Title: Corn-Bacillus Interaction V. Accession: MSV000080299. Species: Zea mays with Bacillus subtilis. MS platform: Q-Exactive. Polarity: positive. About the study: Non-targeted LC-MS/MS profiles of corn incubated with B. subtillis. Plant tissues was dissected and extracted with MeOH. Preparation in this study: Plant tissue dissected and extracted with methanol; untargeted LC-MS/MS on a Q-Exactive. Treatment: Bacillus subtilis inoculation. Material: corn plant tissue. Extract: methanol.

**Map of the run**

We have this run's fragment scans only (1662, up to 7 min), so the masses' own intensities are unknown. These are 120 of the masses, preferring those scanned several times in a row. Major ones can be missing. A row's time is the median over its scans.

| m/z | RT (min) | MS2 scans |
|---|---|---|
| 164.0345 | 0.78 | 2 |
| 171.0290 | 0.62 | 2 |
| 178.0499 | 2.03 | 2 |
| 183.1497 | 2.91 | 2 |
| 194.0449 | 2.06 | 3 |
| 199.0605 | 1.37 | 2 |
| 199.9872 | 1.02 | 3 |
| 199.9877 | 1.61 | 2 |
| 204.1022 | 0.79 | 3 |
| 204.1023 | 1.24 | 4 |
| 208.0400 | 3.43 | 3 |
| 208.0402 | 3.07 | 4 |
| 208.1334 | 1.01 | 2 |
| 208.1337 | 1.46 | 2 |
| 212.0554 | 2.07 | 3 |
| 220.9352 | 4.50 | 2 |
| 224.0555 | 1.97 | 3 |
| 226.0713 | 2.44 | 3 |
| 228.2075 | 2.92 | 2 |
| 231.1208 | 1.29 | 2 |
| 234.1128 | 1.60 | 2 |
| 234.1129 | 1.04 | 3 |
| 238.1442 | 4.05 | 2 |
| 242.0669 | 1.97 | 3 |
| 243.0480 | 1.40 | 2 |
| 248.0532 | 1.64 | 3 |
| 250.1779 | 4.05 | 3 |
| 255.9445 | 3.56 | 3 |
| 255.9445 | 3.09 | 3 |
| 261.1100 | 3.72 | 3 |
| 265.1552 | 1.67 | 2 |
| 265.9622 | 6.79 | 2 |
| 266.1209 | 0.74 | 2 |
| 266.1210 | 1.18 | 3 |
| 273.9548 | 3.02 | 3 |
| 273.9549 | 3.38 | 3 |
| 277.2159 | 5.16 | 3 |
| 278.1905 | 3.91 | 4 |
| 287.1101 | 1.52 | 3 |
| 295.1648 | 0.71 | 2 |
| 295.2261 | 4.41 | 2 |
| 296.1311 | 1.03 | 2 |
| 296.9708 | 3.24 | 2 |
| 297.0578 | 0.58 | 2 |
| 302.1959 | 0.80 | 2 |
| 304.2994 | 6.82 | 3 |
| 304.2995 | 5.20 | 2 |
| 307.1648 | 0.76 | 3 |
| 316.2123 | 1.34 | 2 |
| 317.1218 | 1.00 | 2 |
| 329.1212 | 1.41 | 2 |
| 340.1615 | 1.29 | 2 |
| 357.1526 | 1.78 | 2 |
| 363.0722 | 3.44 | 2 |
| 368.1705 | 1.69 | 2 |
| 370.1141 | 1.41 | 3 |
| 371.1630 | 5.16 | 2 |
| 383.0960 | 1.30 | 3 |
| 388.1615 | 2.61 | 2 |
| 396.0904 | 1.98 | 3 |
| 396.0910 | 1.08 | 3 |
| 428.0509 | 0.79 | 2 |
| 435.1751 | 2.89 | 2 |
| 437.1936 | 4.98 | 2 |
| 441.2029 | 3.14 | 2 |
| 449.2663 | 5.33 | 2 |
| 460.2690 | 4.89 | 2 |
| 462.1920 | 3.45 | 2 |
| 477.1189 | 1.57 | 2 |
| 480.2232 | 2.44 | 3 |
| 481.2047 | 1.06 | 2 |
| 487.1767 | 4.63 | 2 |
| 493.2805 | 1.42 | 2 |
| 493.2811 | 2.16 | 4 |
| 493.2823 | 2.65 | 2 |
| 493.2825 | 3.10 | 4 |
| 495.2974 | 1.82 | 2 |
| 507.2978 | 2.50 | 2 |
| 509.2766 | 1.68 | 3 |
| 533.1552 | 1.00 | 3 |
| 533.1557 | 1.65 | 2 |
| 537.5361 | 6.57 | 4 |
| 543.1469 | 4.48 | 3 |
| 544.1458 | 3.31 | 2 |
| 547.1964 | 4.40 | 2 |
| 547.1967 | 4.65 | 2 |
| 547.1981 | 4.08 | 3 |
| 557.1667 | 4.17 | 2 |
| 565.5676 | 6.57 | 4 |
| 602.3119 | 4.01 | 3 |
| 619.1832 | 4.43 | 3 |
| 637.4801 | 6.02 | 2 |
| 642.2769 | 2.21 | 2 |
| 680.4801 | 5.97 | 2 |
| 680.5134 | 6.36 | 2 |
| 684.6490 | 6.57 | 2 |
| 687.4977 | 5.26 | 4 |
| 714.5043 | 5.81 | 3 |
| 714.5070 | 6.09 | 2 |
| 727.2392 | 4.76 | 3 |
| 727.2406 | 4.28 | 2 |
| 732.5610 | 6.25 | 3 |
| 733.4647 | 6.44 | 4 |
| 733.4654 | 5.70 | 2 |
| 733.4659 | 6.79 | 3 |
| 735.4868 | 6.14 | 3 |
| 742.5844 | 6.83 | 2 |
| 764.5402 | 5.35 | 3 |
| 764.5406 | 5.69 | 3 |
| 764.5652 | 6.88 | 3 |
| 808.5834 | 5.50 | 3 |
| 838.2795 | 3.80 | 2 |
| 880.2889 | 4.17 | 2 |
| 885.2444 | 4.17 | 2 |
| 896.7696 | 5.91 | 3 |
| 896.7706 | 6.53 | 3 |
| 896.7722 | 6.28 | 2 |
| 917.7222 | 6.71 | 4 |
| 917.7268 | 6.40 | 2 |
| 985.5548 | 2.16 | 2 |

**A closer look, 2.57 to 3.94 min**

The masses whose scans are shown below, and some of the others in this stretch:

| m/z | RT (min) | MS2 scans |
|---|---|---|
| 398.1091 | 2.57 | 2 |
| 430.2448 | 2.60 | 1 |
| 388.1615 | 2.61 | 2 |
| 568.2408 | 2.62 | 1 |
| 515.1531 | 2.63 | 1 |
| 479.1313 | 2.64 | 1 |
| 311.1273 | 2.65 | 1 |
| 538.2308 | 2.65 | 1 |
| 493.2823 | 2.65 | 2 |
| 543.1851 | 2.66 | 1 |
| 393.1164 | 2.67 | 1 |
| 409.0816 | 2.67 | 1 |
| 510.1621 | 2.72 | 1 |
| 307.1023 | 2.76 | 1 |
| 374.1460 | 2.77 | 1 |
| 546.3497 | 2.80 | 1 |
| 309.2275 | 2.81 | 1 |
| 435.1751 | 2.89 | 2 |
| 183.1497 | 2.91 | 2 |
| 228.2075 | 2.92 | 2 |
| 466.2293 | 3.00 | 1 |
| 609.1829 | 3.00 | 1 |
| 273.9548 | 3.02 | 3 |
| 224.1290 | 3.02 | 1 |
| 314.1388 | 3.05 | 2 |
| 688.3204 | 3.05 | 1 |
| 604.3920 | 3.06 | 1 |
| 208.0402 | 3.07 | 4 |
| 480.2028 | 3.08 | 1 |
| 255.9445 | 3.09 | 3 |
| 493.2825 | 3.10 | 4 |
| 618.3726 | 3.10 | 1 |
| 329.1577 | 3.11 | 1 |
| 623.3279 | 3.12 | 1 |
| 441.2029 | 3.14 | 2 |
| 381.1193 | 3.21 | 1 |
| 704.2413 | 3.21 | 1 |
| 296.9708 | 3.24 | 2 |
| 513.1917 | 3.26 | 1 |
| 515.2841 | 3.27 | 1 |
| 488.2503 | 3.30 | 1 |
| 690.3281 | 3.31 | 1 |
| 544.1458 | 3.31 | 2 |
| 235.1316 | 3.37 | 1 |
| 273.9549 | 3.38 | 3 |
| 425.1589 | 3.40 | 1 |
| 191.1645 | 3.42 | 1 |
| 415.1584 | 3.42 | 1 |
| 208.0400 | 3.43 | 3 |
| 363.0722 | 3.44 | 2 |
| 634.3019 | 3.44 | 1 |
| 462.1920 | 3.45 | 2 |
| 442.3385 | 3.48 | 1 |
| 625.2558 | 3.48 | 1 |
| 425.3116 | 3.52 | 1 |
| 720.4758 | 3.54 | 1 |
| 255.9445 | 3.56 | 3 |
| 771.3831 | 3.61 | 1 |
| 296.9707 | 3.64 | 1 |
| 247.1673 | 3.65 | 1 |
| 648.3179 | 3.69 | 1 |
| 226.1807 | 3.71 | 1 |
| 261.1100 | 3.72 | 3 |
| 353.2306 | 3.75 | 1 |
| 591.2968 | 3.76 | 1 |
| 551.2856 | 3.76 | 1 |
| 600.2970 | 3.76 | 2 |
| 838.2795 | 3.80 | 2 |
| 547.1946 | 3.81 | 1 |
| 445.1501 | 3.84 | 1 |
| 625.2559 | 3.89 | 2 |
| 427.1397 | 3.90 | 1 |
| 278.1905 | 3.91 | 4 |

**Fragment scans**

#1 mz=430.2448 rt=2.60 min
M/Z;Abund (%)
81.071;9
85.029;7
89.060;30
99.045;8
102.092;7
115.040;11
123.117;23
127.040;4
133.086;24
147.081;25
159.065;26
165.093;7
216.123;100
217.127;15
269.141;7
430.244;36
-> Tentatively COC(=O)CCC(=O)OCCN1C(C)(C)CC(OC(=O)CCC(=O)OC)CC1(C)C (C21H35NO8, [M+H]+). Confidence 0.63.
Assigned peaks:
- 81.071: C6H9+
- 85.029: C4H5O2+
- 89.060: C4H9O2+
- 102.092: C5H12NO+
- 123.117: C9H15+
- 133.086: C6H13O3+
- 147.081: C10H11O+
- 159.065: C7H11O4+
- 216.123: C10H18NO4+
- 430.244: C21H36NO8+ (precursor)
Structure candidates for C21H35NO8 [M+H]+, most likely first:
- COC(=O)CCC(=O)OCCN1C(C)(C)CC(OC(=O)CCC(=O)OC)CC1(C)C 0.63
- something else 0.37

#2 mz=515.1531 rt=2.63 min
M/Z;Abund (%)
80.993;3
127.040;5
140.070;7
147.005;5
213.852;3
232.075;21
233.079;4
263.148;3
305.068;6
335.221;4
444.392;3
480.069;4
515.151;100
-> Tentative composition C25H28ClN4O4S+. Confidence 0.51.
Assigned peaks:
- 140.070: C5H8N4O+•
- 263.148: C16H23OS+
- 515.151: C25H28ClN4O4S+ (precursor)
Structure candidates for C25H27ClN4O4S [M+H]+, most likely first:
- CCc1ccccc1-c1nc(NS(=O)(=O)c2cccc(N3CCCC(C)(C(=O)O)C3)n2)ccc1Cl 0.24
- Cc1cccc(C)c1-c1nc(NS(=O)(=O)c2cccc(N3CCCC(C)(C(=O)O)C3)n2)ccc1Cl 0.06
- Cc1cccc(C)c1-c1nc(NS(=O)(=O)c2cccc(N3CCC(C)(C(=O)O)CC3)n2)ccc1Cl 0.06
- something else 0.64

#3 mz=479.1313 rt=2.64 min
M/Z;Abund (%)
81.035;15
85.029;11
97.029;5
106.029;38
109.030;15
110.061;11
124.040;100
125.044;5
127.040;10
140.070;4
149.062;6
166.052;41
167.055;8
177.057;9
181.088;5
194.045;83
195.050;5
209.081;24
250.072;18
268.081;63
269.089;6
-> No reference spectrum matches. No formula scored well. By mass alone: 124.040 C6H6NO2+, 97.029 C5H5O2+, 85.029 C4H5O2+.

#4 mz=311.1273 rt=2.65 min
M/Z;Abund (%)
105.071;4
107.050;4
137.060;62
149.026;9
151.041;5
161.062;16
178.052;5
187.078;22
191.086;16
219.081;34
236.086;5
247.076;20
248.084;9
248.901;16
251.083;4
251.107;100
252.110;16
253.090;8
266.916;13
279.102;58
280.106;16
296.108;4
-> Tentative composition C19H19O4+. This scan alone may not settle the call. Confidence 0.77.
Assigned peaks:
- 105.071: C8H9+
- 137.060: C8H9O2+ (C11H10O2 lost)
- 191.086: C15H11+ (C4H8O4 lost)
- 219.081: C16H11O+ (C3H8O3 lost)
- 247.076: C17H11O2+
- 251.107: C17H15O2+ (C2H4O2 lost)
- 279.102: C18H15O3+ (CH4O lost)

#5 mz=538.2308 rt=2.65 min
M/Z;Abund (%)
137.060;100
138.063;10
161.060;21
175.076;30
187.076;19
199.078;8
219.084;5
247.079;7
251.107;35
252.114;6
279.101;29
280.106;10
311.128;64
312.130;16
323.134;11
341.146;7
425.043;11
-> Level 3: C26H32O11 | [M+NH4]+ | Dehydrodiconiferyl alcohol 4-O-beta-D-glucopyranoside or isomer | COc1cc(C2Oc3c(OC)cc(C=CCO)cc3C2CO)ccc1OC1OC(CO)C(O)C(O)C1O. Belongs to Phenylpropanoids and polyketides / 2-arylbenzofuran flavonoids.
Assigned peaks:
- 137.060: C8H9O2+
- 161.060: C10H9O2+
- 175.076: C11H11O2+
- 187.076: C12H11O2+
- 251.107: C17H15O2+
- 279.101: C18H15O3+
- 311.128: C19H19O4+
- 323.134: C13H23O9+

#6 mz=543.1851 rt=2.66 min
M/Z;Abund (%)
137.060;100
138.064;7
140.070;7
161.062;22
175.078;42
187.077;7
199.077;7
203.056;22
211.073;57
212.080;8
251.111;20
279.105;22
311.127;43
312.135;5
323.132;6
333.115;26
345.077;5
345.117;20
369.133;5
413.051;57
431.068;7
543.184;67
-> Appears at about the same time as scan 5, and together they fit one molecule, C26H32O11, as [M+NH4]+ there and [M+Na]+ here. From this scan alone: Tentatively COc1cc(C2Oc3c(OC)cc(C=CCOC4OC(CO)C(O)C(O)C4O)cc3C2CO)ccc1O or a related isomer (C26H32O11, [M+Na]+). Confidence 0.52. Likely class: 2-arylbenzofuran flavonoids.
Assigned peaks:
- 137.060: C8H9O2+
- 203.056: C8H11O6+
- 211.073: C12H12NaO2+
- 279.105: C9H20NaO8+
- 333.115: C12H22NaO9+
- 345.077: C12H18NaO10+ (C14H14O lost)
- 413.051: C18H14NaO10+ (C8H18O lost)
- 543.184: C26H32NaO11+ (precursor)
Structure candidates for C26H32O11 [M+Na]+, most likely first:
- COc1cc(C2Oc3c(OC)cc(C=CCOC4OC(CO)C(O)C(O)C4O)cc3C2CO)ccc1O 0.35
- Dehydrodiconiferyl alcohol 4-O-beta-D-glucopyranoside, COc1cc(C2Oc3c(OC)cc(C=CCO)cc3C2CO)ccc1OC1OC(CO)C(O)C(O)C1O 0.08
- something else 0.57

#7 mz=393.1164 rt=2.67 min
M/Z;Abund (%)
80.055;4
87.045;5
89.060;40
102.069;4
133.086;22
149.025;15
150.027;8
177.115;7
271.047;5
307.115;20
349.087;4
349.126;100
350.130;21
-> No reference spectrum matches. No formula scored well. Mass differences fit CO2 to 349.126, C3H2O3 to 307.115. By mass alone: 89.060 C4H9O2+, 87.045 C4H7O2+. Commonly read as 89.060 (polyethylene glycol unit), though other structures fit.

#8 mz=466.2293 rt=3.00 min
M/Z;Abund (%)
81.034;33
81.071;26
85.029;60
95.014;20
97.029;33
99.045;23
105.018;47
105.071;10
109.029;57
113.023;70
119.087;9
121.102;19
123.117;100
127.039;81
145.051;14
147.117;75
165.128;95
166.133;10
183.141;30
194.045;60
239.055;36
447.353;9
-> Composition C20H36NO11+; not identified further. Confidence 1.00.
Assigned peaks:
- 81.034: C5H5O+
- 81.071: C6H9+
- 85.029: C4H5O2+
- 95.014: C5H3O2+
- 97.029: C5H5O2+
- 99.045: C5H7O2+
- 105.018: C3H5O4+
- 105.071: C8H9+
- 109.029: C6H5O2+
- 113.023: C5H5O3+
- 121.102: C9H13+
- 123.117: C9H15+
- 127.039: C6H7O3+
- 147.117: C11H15+
- 165.128: C11H17O+
- 194.045: C9H8NO4+
- 239.055: C11H11O6+

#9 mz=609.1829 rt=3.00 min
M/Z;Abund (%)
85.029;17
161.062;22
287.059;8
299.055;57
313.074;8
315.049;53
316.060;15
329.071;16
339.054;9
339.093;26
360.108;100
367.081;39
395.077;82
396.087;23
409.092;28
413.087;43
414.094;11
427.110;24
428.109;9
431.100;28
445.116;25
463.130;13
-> Likely formula C28H32O15 ([M+H]+, ion C28H33O15+). Confidence 0.96.
Assigned peaks:
- 85.029: C4H5O2+
- 299.055: C16H11O6+
- 315.049: C16H11O7+
- 316.060: C16H12O7+•
- 329.071: C10H17O12+
- 339.054: C11H15O12+
- 339.093: C12H19O11+
- 360.108: C15H20O10+•
- 367.081: C20H15O7+
- 396.087: C21H16O8+•
- 413.087: C21H17O9+ (C7H16O6 lost)
- 414.094: C21H18O9+•
- 427.110: C15H23O14+ (C13H10O lost)
- 431.100: C21H19O10+ (C7H14O5 lost)
- 445.116: C15H25O15+ (C13H8 lost)

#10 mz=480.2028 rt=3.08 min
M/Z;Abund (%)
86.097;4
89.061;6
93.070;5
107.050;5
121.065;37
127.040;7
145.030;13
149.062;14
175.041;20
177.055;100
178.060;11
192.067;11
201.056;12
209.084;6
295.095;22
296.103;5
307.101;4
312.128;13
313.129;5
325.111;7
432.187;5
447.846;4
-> Likely formula C27H29NO7 ([M+H]+, ion C27H30NO7+). Confidence 0.90.
Assigned peaks:
- 86.097: C5H12N+
- 93.070: C7H9+
- 107.050: C7H7O+
- 121.065: C8H9O+
- 177.055: C10H9O3+
- 295.095: C18H15O4+ (C9H15NO3 lost)
Structure candidates for C27H29NO7 [M+H]+, most likely first:
- COc1cc(C=CC(=O)NCCc2ccc(O)cc2)ccc1OC(CO)C(O)c1ccc(O)cc1 (in silico) 0.16
- something else 0.84

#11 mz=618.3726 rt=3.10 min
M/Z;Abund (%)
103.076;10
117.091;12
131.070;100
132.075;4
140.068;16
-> Tentative composition C27H56NO14+. Confidence 0.57.
Assigned peaks:
- 103.076: C5H11O2+
- 117.091: C6H13O2+
- 131.070: C6H11O3+

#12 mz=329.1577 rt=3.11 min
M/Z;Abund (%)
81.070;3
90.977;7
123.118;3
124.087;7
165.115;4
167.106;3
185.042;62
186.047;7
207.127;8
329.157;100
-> Likely formula C14H26O7 ([M+Na]+, ion C14H26NaO7+). Confidence 0.91.
Assigned peaks:
- 81.070: C6H9+
- 123.118: C9H15+
- 167.106: C10H15O2+
- 185.042: C6H10NaO5+ (C8H16O2 lost)
- 329.157: C14H26NaO7+ (precursor)

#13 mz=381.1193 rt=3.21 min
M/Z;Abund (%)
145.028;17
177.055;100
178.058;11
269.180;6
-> Composition C18H21O9+; not identified further. Confidence 0.96. Likely class: Cinnamic acids and derivatives.
Assigned peaks:
- 145.028: C9H5O2+
- 177.055: C10H9O3+

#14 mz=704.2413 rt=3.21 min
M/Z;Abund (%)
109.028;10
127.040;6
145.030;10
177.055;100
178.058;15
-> Likely formula C30H38O18 ([M+NH4]+, ion C30H42NO18+). Confidence 0.99. Likely class: Carboxylic acids and derivatives.
Assigned peaks:
- 109.028: C6H5O2+
- 177.055: C10H9O3+
Structure candidates for C30H38O18 [M+NH4]+, most likely first:
- COc1cc(C=CC(=O)OCC2OC(COC(C)=O)(OC3OC(COC(C)=O)C(OC(C)=O)C(O)C3OC(C)=O)C(O)C2O)ccc1O 0.08
- COc1cc(C=CC(=O)OC2C(O)C(CO)OC2(COC(C)=O)OC2OC(COC(C)=O)C(O)C(OC(C)=O)C2OC(C)=O)ccc1O 0.06
- COc1cc(C=CC(=O)OC2C(O)C(CO)OC2(COC(C)=O)OC2OC(COC(C)=O)C(OC(C)=O)C(OC(C)=O)C2O)ccc1O (in silico) 0.04
- something else 0.82

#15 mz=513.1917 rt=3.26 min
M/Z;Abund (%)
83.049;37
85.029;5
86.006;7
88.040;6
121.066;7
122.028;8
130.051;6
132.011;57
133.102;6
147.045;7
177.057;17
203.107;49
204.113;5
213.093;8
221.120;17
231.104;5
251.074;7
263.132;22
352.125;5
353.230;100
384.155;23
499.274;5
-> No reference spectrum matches. No formula scored well. By mass alone: 133.102 C10H13+, 121.066 C8H9O+, 88.040 C3H6NO2+, 83.049 C5H7O+.

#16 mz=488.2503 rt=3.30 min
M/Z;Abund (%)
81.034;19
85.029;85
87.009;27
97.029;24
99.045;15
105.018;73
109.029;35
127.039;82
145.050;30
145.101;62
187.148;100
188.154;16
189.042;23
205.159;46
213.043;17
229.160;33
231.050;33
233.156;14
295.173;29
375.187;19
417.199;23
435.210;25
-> Composition C23H38NO10+; not identified further. Confidence 0.94.
Assigned peaks:
- 81.034: C5H5O+
- 85.029: C4H5O2+
- 87.009: C3H3O3+
- 97.029: C5H5O2+
- 99.045: C5H7O2+
- 105.018: C3H5O4+
- 109.029: C6H5O2+
- 127.039: C6H7O3+
- 145.050: C6H9O4+
- 145.101: C11H13+
- 187.148: C14H19+
- 189.042: C10H7NO3+•
- 205.159: C14H21O+
- 213.043: C12H7NO3+•
- 229.160: C16H21O+
- 231.050: C9H11O7+
- 375.187: C17H29NO8+•
- 417.199: C19H31NO9+•
- 435.210: C19H33NO10+•

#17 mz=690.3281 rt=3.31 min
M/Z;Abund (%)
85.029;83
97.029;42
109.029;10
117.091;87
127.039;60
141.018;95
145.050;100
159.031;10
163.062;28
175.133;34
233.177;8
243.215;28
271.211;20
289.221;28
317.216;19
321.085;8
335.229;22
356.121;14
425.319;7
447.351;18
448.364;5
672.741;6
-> Composition C32H52NO15+; not identified further. Confidence 0.98.
Assigned peaks:
- 85.029: C4H5O2+
- 97.029: C5H5O2+
- 109.029: C6H5O2+
- 117.091: C6H13O2+
- 127.039: C6H7O3+
- 141.018: C6H5O4+
- 145.050: C6H9O4+
- 163.062: C9H9NO2+•
- 175.133: C9H19O3+
- 356.121: C27H16O+•

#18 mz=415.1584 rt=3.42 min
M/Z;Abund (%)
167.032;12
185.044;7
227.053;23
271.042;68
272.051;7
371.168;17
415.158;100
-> Likely formula C17H28O10 ([M+Na]+, ion C17H28NaO10+). Confidence 0.93.
Assigned peaks:
- 167.032: C6H8NaO4+
- 185.044: C8H9O5+
- 227.053: C8H12NaO6+ (C9H16O4 lost)
- 271.042: C9H12NaO8+ (C8H16O2 lost)
- 371.168: C16H28NaO8+ (CO2 lost)
- 415.158: C17H28NaO10+ (precursor)
Structure candidates for C17H28O10 [M+Na]+, most likely first:
- CCCCCCCC(=O)OC1OC(COC(=O)CC(=O)O)C(O)C(O)C1O (in silico) 0.19
- something else 0.81

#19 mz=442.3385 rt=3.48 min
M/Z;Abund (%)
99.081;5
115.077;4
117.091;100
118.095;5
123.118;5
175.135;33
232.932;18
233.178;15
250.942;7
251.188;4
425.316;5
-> Composition C21H48NO8+; not identified further. Confidence 1.00. Likely class: Organooxygen compounds.
Assigned peaks:
- 99.081: C6H11O+
- 117.091: C6H13O2+
- 175.135: C12H17N+•
- 233.178: C15H23NO+•

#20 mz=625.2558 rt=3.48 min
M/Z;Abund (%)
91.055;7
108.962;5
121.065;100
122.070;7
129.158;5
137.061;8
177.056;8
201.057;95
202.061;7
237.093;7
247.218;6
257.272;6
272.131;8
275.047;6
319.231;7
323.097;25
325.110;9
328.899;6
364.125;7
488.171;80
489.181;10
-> Likely formula C36H36N2O8 ([M+H]+, ion C36H37N2O8+). Confidence 0.96.
Assigned peaks:
- 91.055: C7H7+
- 121.065: C8H9O+
- 247.218: C16H27N2+
- 488.171: C28H26NO7+ (C8H11NO lost)
- 489.181: C31H25N2O4+ (C5H12O4 lost)
Structure candidates for C36H36N2O8 [M+H]+, most likely first:
- Cannabisin D, COc1cc(C2c3cc(O)c(OC)cc3C=C(C(=O)NCCc3ccc(O)cc3)C2C(=O)NCCc2ccc(O)cc2)ccc1O 0.10
- Grossamide or its isomer, COc1cc(C2Oc3c(OC)cc(C=CC(=O)NCCc4ccc(O)cc4)cc3C2C(=O)NCCc2ccc(O)cc2)ccc1O 0.09
- Heliotropamide, COc1cc(C=C2C(=O)N(CCc3ccc(O)cc3)C(c3ccc(O)c(OC)c3)C2C(=O)NCCc2ccc(O)cc2)ccc1O 0.05
- COc1cc(C=C(C(=O)NCCc2ccc(O)cc2)C(=Cc2ccc(O)c(OC)c2)C(=O)NCCc2ccc(O)cc2)ccc1O 0.05
- COc1cc(C2c3cc(O)c(OC)cc3C(=CC(=O)NCCc3ccc(O)cc3)C2C(=O)NCCc2ccc(O)cc2)ccc1O 0.05
- something else 0.66

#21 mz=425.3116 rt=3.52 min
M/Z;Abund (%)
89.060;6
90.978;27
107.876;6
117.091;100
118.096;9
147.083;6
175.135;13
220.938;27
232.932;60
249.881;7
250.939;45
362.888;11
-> Likely PPG (7), CC(O)COC(C)COC(C)COC(C)COC(C)COC(C)COC(C)CO (C21H44O8, [M+H]+). Much of the strong signal is not assigned to this ion.

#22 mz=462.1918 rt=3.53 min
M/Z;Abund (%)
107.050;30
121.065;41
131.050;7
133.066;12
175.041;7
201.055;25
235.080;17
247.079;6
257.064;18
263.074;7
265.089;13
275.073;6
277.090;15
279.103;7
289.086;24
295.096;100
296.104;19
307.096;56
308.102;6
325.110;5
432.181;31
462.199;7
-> Likely formula C27H27NO6 ([M+H]+, ion C27H28NO6+). Confidence 0.92. Likely class: 2-arylbenzofuran flavonoids.
Assigned peaks:
- 121.065: C8H9O+
- 133.066: C9H9O+
- 201.055: C12H9O3+
- 265.089: C20H11N+•
- 279.103: C18H15O3+ (C9H13NO3 lost)
- 289.086: C19H13O3+ (C8H15NO3 lost)
- 295.096: C18H15O4+ (C9H13NO2 lost)
- 296.104: C18H16O4+•
- 307.096: C19H15O4+ (C8H13NO2 lost)
- 432.181: C26H26NO5+ (CH2O lost)
Structure candidates for C27H27NO6 [M+H]+, most likely first:
- COc1cc(C=CC(=O)NCCc2ccc(O)cc2)cc2c1OC(c1ccc(O)cc1)C2CO (in silico) 0.15
- something else 0.85

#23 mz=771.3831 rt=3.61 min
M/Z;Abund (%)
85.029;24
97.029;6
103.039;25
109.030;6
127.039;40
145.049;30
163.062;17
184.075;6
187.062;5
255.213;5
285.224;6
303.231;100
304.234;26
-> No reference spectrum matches. No formula scored well. By mass alone: 103.039 C4H7O3+, 97.029 C5H5O2+, 85.029 C4H5O2+.

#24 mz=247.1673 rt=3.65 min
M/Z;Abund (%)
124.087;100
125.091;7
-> Composition C12H19N6+; not identified further. Confidence 0.97.
Assigned peaks:
- 124.087: C6H10N3+ (C6H9N3 lost)

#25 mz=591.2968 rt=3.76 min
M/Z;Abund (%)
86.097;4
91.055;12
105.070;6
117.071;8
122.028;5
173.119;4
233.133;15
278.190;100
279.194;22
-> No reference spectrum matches. No formula scored well. By mass alone: 105.070 C8H9+, 91.055 C7H7+.

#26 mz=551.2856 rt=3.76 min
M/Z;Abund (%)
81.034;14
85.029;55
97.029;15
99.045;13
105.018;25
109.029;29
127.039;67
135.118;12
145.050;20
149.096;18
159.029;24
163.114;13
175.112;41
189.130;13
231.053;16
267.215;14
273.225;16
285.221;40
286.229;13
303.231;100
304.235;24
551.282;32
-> Likely formula C29H42O10 ([M+H]+, ion C29H43O10+). Confidence 0.93. Likely class: Prenol lipids.
Assigned peaks:
- 81.034: C5H5O+
- 85.029: C4H5O2+
- 99.045: C5H7O2+
- 105.018: C3H5O4+
- 109.029: C6H5O2+
- 127.039: C6H7O3+
- 145.050: C6H9O4+
- 149.096: C10H13O+
- 159.029: C6H7O5+
- 175.112: C12H15O+
- 285.221: C20H29O+
- 286.229: C20H30O+•
- 303.231: C20H31O2+
- 551.282: C29H43O10+ (precursor)

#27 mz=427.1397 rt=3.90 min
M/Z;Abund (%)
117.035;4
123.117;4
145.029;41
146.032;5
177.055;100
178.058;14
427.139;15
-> Tentative composition C23H23O8+. Confidence 0.84.
Assigned peaks:
- 123.117: C9H15+
- 145.029: C9H5O2+
- 177.055: C10H9O3+
- 427.139: C23H23O8+ (precursor)
Structure candidates, most likely first:
- Diferuloyl glycerol, COc1cc(C=CC(=O)OCC(O)COC(=O)C=Cc2ccc(O)c(OC)c2)ccc1O as [M+H-H2O]+ 0.24
- COc1cc(C=CC(=O)C(CC(=O)O)=C(O)C=Cc2ccc(O)c(OC)c2)ccc1O as [M+H]+ 0.05
- 1,2-diferuloyl-glycerol, COc1cc(C=CC(=O)OCC(CO)OC(=O)C=Cc2ccc(O)c(OC)c2)ccc1O as [M+H-H2O]+ 0.04
- something else 0.67

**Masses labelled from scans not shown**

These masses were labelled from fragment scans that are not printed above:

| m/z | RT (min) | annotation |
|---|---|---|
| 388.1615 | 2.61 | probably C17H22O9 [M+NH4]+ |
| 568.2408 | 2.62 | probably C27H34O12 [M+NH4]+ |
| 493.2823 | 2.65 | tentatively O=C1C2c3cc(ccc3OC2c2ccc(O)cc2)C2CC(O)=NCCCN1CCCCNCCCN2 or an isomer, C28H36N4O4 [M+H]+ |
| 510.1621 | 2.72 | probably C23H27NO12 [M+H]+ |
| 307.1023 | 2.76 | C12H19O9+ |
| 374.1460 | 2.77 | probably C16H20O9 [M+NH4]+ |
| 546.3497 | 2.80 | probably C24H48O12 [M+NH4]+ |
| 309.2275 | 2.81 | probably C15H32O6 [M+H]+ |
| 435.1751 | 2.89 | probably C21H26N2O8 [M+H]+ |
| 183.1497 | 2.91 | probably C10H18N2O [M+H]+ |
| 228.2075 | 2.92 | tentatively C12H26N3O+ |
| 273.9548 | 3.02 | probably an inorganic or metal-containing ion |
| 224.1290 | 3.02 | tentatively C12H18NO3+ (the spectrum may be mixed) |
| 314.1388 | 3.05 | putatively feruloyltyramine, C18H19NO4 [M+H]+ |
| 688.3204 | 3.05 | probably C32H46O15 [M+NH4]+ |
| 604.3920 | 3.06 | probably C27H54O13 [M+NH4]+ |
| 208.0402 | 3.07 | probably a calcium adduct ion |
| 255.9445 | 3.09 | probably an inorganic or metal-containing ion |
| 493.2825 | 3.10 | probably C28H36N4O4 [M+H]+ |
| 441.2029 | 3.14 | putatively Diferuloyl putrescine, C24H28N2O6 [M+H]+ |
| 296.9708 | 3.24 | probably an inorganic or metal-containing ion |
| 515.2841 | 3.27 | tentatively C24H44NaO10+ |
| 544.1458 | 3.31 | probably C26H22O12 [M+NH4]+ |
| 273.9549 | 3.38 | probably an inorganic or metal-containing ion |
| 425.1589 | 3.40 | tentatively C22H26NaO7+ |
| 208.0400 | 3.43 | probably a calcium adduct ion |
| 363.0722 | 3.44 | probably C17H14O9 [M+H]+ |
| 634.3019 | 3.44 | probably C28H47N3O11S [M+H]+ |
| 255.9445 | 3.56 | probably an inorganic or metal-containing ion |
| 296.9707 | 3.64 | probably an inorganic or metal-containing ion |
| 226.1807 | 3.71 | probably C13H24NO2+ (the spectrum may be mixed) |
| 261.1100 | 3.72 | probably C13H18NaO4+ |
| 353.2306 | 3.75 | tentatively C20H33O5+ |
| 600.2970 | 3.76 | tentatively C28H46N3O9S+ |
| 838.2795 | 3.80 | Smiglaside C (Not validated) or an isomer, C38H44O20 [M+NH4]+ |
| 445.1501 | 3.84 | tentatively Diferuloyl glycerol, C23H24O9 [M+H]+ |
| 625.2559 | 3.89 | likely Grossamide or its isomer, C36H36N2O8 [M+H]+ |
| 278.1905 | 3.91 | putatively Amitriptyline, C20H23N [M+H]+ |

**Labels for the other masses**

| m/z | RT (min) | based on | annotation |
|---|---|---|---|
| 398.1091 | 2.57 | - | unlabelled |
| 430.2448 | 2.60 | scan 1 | tentatively COC(=O)CCC(=O)OCCN1C(C)(C)CC(OC(=O)CCC(=O)OC)CC1(C)C, C21H35NO8 [M+H]+, usually a lab contaminant |
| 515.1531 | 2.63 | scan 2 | tentatively C25H28ClN4O4S+ |
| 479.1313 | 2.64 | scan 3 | unlabelled |
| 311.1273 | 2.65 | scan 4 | tentatively C19H19O4+ |
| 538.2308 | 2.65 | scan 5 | tentatively Dehydrodiconiferyl alcohol 4-O-beta-D-glucopyranoside or an isomer, C26H32O11 [M+NH4]+ |
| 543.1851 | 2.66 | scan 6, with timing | tentatively COc1cc(C2Oc3c(OC)cc(C=CCOC4OC(CO)C(O)C(O)C4O)cc3C2CO)ccc1O or an isomer, C26H32O11 [M+Na]+, though it may just be [M+Na]+ of the molecule that gives 538.2308 (C26H32O11) |
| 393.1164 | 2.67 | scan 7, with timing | probably [M+Na]+ of the molecule that gives 388.1615 (C17H22O9) |
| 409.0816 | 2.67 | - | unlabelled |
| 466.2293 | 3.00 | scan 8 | C20H36NO11+ |
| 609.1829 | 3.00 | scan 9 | probably C28H32O15 [M+H]+ |
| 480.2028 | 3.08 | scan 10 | probably C27H29NO7 [M+H]+ |
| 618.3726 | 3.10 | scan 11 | tentatively C27H56NO14+ |
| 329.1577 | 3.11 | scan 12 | probably C14H26O7 [M+Na]+ |
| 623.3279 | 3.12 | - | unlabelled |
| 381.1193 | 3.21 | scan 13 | C18H21O9+ |
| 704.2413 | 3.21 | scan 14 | probably C30H38O18 [M+NH4]+ |
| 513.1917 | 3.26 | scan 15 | unlabelled |
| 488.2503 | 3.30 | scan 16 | C23H38NO10+ |
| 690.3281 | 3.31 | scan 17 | C32H52NO15+ |
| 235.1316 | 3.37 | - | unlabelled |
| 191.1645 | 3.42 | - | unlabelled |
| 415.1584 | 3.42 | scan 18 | probably C17H28O10 [M+Na]+ |
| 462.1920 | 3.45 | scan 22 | probably C27H27NO6 [M+H]+ |
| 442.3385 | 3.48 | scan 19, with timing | probably [M+NH4]+ of the molecule that gives 425.3116 (likely PPG (7)), usually a lab contaminant |
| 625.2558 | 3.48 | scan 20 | probably C36H36N2O8 [M+H]+ |
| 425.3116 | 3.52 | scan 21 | likely PPG (7), C21H44O8 [M+H]+ (the spectrum may be mixed), usually a lab contaminant |
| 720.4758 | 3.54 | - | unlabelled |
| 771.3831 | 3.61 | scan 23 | unlabelled |
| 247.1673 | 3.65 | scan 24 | C12H19N6+ |
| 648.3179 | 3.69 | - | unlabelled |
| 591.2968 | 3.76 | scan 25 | unlabelled |
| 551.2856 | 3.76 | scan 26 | probably C29H42O10 [M+H]+ |
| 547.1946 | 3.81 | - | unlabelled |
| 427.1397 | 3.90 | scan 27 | tentatively C23H23O8+ |

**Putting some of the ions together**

- At 2.61 min, 2 masses probably come from one molecule, C17H22O9: 388.1615 [M+NH4]+ and 393.1164 [M+Na]+.
- At 3.52 min, 2 masses probably come from one molecule, likely PPG (7) (C21H44O8), usually a lab contaminant: 425.3116 [M+H]+ and 442.3385 [M+NH4]+.